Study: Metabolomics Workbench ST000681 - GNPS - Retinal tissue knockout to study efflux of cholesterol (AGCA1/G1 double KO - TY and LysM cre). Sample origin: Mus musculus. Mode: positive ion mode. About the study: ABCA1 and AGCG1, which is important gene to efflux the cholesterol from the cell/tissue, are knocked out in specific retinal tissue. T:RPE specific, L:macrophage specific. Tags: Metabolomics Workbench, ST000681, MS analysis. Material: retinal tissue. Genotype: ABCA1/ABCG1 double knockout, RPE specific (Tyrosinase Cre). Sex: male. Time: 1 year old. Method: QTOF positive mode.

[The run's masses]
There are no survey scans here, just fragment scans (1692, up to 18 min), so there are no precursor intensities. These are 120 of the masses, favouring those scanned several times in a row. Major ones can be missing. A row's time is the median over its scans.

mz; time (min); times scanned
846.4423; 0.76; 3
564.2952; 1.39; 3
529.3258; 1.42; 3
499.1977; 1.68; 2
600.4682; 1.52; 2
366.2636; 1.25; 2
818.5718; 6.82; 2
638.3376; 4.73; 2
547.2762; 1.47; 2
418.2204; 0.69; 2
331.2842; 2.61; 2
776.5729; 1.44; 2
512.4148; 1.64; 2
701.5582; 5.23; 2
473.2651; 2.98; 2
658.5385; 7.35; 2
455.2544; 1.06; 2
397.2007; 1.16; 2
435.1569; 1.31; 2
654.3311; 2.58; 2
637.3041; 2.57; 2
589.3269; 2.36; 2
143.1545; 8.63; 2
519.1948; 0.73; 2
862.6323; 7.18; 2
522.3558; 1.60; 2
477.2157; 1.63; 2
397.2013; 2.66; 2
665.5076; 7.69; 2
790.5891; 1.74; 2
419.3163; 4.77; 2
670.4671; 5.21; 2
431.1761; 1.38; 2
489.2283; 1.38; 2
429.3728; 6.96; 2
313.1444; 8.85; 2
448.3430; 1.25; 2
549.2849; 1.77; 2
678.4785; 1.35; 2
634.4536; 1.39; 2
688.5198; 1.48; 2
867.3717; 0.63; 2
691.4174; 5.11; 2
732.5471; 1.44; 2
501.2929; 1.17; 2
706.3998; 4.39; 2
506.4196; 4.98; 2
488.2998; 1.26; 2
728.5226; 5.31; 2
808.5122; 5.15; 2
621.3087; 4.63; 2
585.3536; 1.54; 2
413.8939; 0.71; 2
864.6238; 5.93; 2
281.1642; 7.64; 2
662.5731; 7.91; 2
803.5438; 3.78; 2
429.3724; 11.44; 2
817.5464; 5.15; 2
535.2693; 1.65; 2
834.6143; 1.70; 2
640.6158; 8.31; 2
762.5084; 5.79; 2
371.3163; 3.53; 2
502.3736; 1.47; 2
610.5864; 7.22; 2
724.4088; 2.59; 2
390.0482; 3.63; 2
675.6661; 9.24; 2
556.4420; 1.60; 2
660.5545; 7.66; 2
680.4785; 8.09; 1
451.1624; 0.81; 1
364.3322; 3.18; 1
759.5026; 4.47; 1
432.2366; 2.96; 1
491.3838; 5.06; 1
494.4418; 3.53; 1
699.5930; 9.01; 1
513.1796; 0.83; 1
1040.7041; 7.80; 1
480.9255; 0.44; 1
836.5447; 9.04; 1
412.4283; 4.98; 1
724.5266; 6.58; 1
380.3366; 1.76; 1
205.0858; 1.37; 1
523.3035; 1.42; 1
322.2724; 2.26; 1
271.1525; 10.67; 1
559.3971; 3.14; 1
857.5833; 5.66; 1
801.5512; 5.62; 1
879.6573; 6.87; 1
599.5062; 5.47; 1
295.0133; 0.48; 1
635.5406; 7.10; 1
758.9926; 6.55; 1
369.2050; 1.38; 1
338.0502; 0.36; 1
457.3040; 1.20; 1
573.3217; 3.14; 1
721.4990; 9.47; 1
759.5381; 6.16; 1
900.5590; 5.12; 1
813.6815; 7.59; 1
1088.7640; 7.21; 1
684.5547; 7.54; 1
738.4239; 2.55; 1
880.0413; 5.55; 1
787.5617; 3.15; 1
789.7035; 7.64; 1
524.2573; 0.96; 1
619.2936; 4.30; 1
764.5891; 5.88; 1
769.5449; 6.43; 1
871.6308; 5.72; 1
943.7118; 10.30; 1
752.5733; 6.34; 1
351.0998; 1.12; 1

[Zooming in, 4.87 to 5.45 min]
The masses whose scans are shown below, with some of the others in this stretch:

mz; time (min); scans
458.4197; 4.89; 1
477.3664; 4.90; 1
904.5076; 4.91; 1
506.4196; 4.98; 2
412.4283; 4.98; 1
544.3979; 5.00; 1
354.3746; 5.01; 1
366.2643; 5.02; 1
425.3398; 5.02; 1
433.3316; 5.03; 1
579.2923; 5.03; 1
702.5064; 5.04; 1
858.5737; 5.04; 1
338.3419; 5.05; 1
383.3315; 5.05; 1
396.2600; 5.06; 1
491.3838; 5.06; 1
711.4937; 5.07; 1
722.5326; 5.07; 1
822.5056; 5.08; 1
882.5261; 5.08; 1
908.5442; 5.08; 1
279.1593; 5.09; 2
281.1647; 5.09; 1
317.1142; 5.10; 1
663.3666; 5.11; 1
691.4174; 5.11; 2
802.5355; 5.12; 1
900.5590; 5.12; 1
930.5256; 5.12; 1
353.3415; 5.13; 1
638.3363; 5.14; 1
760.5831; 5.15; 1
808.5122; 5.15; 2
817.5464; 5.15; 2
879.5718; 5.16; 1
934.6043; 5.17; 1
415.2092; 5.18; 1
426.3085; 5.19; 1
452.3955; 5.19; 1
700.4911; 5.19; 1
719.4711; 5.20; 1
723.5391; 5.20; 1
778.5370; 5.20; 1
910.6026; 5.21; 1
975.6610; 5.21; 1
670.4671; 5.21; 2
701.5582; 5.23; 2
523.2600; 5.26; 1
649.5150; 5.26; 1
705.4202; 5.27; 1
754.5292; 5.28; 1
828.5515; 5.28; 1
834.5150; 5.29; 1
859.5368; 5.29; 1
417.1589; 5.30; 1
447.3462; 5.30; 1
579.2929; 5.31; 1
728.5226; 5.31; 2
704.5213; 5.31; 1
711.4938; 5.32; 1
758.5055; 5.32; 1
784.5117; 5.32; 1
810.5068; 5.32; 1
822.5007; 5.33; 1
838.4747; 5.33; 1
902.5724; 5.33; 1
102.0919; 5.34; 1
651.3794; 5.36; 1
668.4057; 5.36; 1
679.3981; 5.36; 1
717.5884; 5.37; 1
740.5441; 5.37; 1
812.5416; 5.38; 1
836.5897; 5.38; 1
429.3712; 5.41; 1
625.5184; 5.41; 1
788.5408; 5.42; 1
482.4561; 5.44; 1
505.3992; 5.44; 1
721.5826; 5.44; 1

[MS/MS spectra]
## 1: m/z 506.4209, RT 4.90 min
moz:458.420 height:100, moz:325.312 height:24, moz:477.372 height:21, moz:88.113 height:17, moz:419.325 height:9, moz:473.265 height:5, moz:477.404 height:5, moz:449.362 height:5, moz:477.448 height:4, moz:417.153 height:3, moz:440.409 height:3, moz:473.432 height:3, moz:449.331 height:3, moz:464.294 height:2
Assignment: Candidate ion formulas, none certain: C31H56NO4+ 0.67. Assuming C31H56NO4+: fragment formulas: 449.362 C28H49O4+, 325.312 C21H41O2+, 88.113 C5H14N+. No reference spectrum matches.

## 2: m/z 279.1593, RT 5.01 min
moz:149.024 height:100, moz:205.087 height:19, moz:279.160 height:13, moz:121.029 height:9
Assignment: [M+H]+ of C16H22O4; a weak lead is Dibutyl phthalate, CCCCOC(=O)c1ccccc1C(=O)OCCCC or something close to it. Confidence 0.52. Class: Benzene and substituted derivatives.
Peak assignments: 121.029 = C7H5O2+ | 149.024 = C8H5O3+ | 205.087 = C12H13O3+ | 279.160 = C16H23O4+ precursor

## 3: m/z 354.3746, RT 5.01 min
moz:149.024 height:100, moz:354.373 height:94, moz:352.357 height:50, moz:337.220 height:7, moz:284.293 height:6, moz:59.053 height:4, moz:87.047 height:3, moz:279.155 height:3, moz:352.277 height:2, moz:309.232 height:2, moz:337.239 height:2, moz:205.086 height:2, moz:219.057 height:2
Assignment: Best ion formula, uncertain: C23H48NO+. The call may need more than this one scan.

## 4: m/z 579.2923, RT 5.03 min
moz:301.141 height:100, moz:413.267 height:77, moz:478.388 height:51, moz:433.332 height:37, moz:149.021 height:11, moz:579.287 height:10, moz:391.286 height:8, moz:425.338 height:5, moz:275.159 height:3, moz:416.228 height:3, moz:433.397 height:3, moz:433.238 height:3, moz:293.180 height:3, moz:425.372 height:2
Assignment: Best ion formula, uncertain: C32H44NaO8+. A better scan would help confirm this. Confidence 0.73.
Peak assignments: 149.021 = C6H6NaO3+ | 301.141 = C16H22NaO4+

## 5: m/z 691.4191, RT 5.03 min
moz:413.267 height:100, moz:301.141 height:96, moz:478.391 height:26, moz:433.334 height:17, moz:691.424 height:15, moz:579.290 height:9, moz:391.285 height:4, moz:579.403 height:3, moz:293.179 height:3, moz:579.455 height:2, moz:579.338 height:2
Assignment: Best ion formula, uncertain: C40H60NaO8+. Confidence 0.68.
Peak assignments: 301.141 = C16H22NaO4+ | 579.290 = C32H44NaO8+ | 691.424 = C40H60NaO8+ precursor

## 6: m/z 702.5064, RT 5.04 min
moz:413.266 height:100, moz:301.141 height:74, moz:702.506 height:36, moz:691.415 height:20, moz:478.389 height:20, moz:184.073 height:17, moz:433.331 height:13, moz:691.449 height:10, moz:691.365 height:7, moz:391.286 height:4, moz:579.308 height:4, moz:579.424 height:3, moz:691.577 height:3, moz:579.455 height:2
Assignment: Ion C38H73NO8P+, likely [M+H]+ of C38H72NO8P; structure open. Confidence 0.88. Class: Glycerophospholipids. A better scan would help confirm this.
Peak assignments: 184.073 = C5H15NO4P+ | 301.141 = C11H26O7P+ | 413.266 = C19H42O7P+ | 433.331 = C27H45O4+ | 478.389 = C29H52NO4+ | 702.506 = C38H73NO8P+ precursor

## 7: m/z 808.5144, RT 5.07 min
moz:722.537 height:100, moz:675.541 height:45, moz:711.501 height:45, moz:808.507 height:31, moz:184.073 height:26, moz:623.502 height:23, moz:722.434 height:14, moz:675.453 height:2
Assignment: Best ion formula, uncertain: C44H75NO10P+.

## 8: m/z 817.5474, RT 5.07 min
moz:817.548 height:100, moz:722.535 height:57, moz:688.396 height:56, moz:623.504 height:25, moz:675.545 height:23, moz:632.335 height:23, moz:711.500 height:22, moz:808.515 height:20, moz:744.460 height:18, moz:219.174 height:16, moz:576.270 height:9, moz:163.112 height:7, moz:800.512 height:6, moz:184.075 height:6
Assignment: Best ion formula, uncertain: C48H73N4O7+. A better scan would help confirm this. Confidence 0.71.
Peak assignments: 163.112 = C11H15O+ | 219.174 = C15H23O+ | 576.270 = C32H38N3O7+ | 632.335 = C36H46N3O7+ | 688.396 = C40H54N3O7+ | 722.535 = C45H72NO6+ | 744.460 = C44H62N3O7+ | 817.548 = C48H73N4O7+ precursor

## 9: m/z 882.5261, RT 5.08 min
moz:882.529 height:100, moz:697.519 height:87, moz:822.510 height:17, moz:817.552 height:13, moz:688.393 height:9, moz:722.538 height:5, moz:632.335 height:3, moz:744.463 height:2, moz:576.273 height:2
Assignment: Fragments are those of a phosphatidylserine. Mass fits PS 44:11, C50H76NO10P, as [M+H]+.
Peak assignments: 688.393 = C38H59NO8P+ | 822.510 = C48H73NO8P+ | 882.529 = C50H77NO10P+ precursor

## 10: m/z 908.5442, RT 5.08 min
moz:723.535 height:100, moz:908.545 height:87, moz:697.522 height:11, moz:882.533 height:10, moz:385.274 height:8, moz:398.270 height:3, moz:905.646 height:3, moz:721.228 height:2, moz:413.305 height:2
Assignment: PS 46:12, C52H78NO10P, [M+H]+; phosphatidylserine by its class-specific fragments.
Peak assignments: 882.533 = C50H77NO10P+ | 908.545 = C52H79NO10P+ precursor

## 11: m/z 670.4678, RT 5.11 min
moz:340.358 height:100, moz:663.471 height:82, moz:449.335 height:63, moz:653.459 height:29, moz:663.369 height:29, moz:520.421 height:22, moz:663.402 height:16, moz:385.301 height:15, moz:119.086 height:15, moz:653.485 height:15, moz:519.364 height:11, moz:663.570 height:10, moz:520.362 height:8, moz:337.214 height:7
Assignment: Best ion formula, uncertain: C40H64NO7+. A better scan would help confirm this. Confidence 0.84.
Peak assignments: 119.086 = C9H11+ | 340.358 = C22H46NO+ | 520.362 = C30H50NO6+

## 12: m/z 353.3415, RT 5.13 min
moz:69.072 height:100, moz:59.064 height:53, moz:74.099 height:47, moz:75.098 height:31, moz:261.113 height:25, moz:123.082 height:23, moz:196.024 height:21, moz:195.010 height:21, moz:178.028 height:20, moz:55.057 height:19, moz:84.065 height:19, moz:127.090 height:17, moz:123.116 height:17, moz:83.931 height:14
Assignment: Low-mass fragments fit 123.082 C8H11O+. No confident formula. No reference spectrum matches.

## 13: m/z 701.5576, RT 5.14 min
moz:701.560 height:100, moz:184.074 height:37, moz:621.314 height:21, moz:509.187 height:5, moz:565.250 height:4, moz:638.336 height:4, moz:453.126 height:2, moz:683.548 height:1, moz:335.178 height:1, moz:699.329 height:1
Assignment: [M+H]+ of SM 34:2;O2, C39H77N2O6P (rule-based lipid annotation).
Peak assignments: 184.074 = C5H15NO4P+ | 701.560 = C39H78N2O6P+ precursor

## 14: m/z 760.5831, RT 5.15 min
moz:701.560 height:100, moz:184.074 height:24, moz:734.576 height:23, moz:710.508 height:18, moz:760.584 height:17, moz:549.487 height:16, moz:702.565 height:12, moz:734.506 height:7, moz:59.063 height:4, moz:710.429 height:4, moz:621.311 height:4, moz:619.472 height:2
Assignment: Best ion formula, uncertain: C42H83NO8P+. Much of the strong signal is not assigned to this ion.

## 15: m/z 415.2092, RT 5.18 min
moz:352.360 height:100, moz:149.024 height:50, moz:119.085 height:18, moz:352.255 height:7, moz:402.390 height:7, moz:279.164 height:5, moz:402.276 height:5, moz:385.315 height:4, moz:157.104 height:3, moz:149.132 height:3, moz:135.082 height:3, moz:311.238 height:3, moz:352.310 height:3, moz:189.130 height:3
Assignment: Best ion formula, uncertain: C22H32NaO6+. Much of the strong signal is not assigned to this ion.

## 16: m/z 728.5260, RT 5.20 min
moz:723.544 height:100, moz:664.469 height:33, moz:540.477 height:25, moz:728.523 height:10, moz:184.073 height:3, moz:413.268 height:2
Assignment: Best ion formula, uncertain: C40H75NO8P+. A better scan would help confirm this. Much of the strong signal is not assigned to this ion.

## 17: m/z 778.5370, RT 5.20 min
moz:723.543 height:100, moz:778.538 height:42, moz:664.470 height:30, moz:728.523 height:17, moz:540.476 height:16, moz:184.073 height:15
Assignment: Best ion formula, uncertain: C44H77NO8P+.

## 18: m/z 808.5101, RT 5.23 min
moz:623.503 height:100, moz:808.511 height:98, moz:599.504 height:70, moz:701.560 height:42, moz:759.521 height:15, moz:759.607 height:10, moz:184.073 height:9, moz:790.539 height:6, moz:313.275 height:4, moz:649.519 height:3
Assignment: PS 38:6, C44H74NO10P, [M+H]+; phosphatidylserine by its class-specific fragments. Sum composition; the individual chains are not resolved.
Peak assignments: 599.504 = C39H67O4+ | 808.511 = C44H75NO10P+ precursor

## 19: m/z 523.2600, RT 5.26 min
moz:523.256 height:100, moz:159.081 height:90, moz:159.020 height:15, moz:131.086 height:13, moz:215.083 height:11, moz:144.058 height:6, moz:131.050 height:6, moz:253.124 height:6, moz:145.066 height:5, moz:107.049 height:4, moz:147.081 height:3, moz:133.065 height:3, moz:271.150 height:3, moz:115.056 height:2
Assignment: Low-mass fragments fit 131.086 C10H11+. Candidate ion formulas, none certain: C33H35N2O4+ 0.08. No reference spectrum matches.

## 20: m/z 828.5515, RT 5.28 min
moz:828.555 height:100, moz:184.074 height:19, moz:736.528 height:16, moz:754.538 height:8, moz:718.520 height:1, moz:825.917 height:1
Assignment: PC 40:9, C48H78NO8P, [M+H]+; phosphatidylcholine by its class-specific fragments.
Peak assignments: 184.074 = C5H15NO4P+ | 718.520 = C42H73NO6P+ | 736.528 = C42H75NO7P+ | 828.555 = C48H79NO8P+ precursor

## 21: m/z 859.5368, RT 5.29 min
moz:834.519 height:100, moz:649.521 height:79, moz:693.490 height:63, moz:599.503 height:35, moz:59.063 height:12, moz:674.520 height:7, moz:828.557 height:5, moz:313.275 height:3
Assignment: Best ion formula, uncertain: C45H80O13P+. Confidence 0.68.

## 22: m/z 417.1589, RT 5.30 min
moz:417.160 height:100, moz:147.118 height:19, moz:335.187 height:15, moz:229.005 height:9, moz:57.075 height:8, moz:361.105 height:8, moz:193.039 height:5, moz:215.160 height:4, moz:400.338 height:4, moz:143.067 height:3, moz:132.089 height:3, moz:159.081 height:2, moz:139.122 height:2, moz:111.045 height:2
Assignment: Low-mass fragments fit 147.118 C11H15+. No confident formula. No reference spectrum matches.

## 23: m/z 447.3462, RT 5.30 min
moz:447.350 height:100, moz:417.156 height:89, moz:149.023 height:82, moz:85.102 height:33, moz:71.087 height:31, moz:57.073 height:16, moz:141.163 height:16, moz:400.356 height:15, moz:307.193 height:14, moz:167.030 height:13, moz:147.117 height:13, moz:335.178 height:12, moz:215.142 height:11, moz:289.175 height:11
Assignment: Ion C28H47O4+, likely [M+H]+ of C28H46O4; structure open.

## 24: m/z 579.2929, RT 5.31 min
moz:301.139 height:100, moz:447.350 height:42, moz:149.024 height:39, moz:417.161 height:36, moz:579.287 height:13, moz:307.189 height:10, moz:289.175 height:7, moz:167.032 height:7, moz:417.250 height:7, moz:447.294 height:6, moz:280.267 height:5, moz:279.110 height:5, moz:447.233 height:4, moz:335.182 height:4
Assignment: Best ion formula, uncertain: C32H44NaO8+. Confidence 0.55.
Peak assignments: 149.024 = C8H5O3+ | 167.032 = C6H8NaO4+ | 279.110 = C11H19O8+ | 301.139 = C16H22NaO4+ | 447.294 = C30H39O3+

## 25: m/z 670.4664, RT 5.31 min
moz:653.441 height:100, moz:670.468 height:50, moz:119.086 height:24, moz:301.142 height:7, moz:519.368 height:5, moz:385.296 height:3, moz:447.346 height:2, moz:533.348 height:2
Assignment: Ion C40H64NO7+, likely [M+NH4]+ of C40H60O7; structure open. Confidence 0.78.
Peak assignments: 119.086 = C9H11+ | 301.142 = C18H21O4+ | 519.368 = C31H51O6+ | 653.441 = C40H61O7+ | 670.468 = C40H64NO7+ precursor

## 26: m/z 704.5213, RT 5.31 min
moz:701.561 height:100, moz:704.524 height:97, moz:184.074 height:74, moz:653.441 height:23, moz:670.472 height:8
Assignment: Lipid: PC 30:1 (C38H74NO8P, [M+H]+).
Peak assignments: 184.074 = C5H15NO4P+ | 704.524 = C38H75NO8P+ precursor

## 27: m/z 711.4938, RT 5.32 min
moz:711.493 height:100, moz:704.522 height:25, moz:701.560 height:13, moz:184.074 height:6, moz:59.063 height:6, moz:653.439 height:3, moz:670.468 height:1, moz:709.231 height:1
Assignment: Best ion formula, uncertain: C42H67N2O7+. This ion alone may not settle the call.

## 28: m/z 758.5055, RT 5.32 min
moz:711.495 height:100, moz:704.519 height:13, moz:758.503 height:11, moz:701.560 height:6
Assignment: Best ion formula, uncertain: C42H74NNaO7P+. This ion alone may not settle the call. Confidence 0.52.

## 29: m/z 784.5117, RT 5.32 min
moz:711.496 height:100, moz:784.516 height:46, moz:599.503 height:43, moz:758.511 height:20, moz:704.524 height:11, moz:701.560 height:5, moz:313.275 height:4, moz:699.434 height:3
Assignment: Level 3: PS 36:4 | C42H74NO10P | [M+H]+.
Peak assignments: 313.275 = C19H37O3+ | 599.503 = C39H67O4+ | 711.496 = C40H72O8P+ | 784.516 = C42H75NO10P+ precursor

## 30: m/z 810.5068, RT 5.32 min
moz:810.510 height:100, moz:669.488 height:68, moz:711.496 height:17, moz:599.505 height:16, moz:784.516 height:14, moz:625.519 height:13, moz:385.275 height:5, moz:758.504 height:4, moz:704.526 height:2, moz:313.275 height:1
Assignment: PE 42:11, C47H72NO8P, [M+H]+; phosphatidylethanolamine by its class-specific fragments.
Peak assignments: 599.505 = C39H67O4+ | 625.519 = C41H69O4+ | 711.496 = C47H67O5+ | 810.510 = C47H73NO8P+ precursor

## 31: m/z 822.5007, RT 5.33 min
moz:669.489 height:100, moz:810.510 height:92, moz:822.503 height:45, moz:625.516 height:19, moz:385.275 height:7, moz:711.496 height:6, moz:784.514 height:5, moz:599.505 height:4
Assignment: Best ion formula, uncertain: C48H69N3NaO7+. This ion alone may not settle the call. Confidence 0.67.
Peak assignments: 625.516 = C43H65N2O+ | 822.503 = C48H69N3NaO7+ precursor

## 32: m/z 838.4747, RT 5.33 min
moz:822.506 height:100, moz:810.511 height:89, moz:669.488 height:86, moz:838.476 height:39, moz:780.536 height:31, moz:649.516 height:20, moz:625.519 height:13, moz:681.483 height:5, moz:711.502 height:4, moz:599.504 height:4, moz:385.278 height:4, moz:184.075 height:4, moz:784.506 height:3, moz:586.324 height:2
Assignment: Best ion formula, uncertain: C48H69KN3O7+. This ion alone may not settle the call. Much of the strong signal is not assigned to this ion.

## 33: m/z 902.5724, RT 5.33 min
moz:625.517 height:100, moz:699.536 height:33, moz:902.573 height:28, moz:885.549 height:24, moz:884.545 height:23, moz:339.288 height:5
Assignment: [M+NH4]+ of PI 38:5, C47H81O13P (rule-based lipid annotation).
Peak assignments: 339.288 = C21H39O3+ | 699.536 = C40H76O7P+ | 885.549 = C47H82O13P+ | 902.573 = C47H85NO13P+ precursor

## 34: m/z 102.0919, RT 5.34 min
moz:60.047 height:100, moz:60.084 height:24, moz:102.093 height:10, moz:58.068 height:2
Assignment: Best ion formula, uncertain: C5H12NO+. Much of the strong signal is not assigned to this ion.

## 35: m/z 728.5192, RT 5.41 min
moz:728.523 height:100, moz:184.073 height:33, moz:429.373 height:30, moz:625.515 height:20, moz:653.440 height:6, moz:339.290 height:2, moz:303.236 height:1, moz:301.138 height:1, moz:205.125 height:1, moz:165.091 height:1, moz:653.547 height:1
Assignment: phosphatidylcholine; PC 32:3; C40H74NO8P; [M+H]+. Only the total of carbons and double bonds is known.
Peak assignments: 184.073 = C5H15NO4P+ | 339.290 = C21H39O3+ | 429.373 = C29H49O2+ | 728.523 = C40H75NO8P+ precursor

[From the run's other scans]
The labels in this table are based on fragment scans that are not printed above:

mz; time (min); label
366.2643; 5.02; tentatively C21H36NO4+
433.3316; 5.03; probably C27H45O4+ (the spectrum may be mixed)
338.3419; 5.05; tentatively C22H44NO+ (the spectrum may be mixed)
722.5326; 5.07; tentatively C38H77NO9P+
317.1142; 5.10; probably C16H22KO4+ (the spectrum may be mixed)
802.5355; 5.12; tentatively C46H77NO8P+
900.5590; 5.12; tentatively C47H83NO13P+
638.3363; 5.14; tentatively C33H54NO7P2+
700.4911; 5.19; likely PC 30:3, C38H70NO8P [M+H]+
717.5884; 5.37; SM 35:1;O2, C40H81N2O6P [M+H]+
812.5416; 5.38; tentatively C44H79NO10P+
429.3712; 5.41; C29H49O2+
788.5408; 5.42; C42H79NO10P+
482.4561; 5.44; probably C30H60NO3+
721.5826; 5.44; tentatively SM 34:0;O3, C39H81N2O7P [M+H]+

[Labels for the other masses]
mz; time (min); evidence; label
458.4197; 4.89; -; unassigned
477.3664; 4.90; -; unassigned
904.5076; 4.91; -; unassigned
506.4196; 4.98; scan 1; unassigned
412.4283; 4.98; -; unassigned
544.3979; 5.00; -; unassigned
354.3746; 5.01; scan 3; tentatively C23H48NO+
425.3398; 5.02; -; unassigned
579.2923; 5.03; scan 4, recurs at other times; tentatively C32H44NaO8+ (perhaps background, or a peak's tail)
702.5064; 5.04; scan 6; probably C38H72NO8P [M+H]+
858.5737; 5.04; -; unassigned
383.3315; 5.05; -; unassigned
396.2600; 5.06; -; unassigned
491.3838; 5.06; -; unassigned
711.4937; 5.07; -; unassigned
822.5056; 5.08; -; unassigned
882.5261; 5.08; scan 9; PS 44:11, C50H76NO10P [M+H]+
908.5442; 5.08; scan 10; PS 46:12, C52H78NO10P [M+H]+
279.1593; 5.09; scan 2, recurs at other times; tentatively Dibutyl phthalate or an isomer, C16H22O4 [M+H]+, usually a lab contaminant (perhaps background, or a peak's tail)
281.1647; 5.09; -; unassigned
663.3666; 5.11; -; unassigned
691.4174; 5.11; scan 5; tentatively C40H60NaO8+
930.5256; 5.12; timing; probably [M+Na]+ of the molecule that gives 908.5442 (PS 46:12)
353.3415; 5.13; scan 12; unassigned
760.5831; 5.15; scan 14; tentatively C42H83NO8P+ (the spectrum may be mixed)
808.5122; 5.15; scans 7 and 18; PS 38:6, C44H74NO10P [M+H]+
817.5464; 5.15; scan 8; tentatively C48H73N4O7+
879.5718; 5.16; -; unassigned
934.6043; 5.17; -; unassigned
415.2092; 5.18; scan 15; tentatively C22H32NaO6+ (the spectrum may be mixed)
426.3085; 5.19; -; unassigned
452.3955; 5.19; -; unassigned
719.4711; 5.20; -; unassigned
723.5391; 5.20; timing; probably [M+Na]+ of the molecule that gives 701.5582 (SM 34:2;O2)
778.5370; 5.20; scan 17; tentatively C44H77NO8P+
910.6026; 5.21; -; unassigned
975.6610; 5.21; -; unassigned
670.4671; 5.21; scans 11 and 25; probably C40H60O7 [M+NH4]+
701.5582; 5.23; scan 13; SM 34:2;O2, C39H77N2O6P [M+H]+
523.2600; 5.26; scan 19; unassigned
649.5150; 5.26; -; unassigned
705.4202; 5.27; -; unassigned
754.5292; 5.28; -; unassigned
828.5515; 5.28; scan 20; PC 40:9, C48H78NO8P [M+H]+
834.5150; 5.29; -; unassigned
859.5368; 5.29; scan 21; tentatively C45H80O13P+
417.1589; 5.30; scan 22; unassigned
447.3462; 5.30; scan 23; probably C28H46O4 [M+H]+
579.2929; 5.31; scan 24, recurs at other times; tentatively C32H44NaO8+ (perhaps background, or a peak's tail)
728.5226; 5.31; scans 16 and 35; PC 32:3, C40H74NO8P [M+H]+
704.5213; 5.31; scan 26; PC 30:1, C38H74NO8P [M+H]+
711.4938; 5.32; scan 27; tentatively C42H67N2O7+
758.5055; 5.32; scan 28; tentatively C42H74NNaO7P+
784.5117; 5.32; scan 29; PS 36:4, C42H74NO10P [M+H]+
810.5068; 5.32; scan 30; PE 42:11, C47H72NO8P [M+H]+
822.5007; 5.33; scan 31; tentatively C48H69N3NaO7+
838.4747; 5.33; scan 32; tentatively C48H69KN3O7+ (the spectrum may be mixed)
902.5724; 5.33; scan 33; PI 38:5, C47H81O13P [M+NH4]+
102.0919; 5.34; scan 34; tentatively C5H12NO+ (the spectrum may be mixed)
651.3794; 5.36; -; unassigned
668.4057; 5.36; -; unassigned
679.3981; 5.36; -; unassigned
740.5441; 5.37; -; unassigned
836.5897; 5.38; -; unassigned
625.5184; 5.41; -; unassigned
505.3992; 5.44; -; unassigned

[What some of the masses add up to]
- At 5.08 min, 2 masses probably come from one molecule, PS 46:12 (C52H78NO10P): 908.5442 [M+H]+ and 930.5256 [M+Na]+.
- At 5.23 min, 2 masses probably come from one molecule, SM 34:2;O2 (C39H77N2O6P): 701.5582 [M+H]+ and 723.5391 [M+Na]+.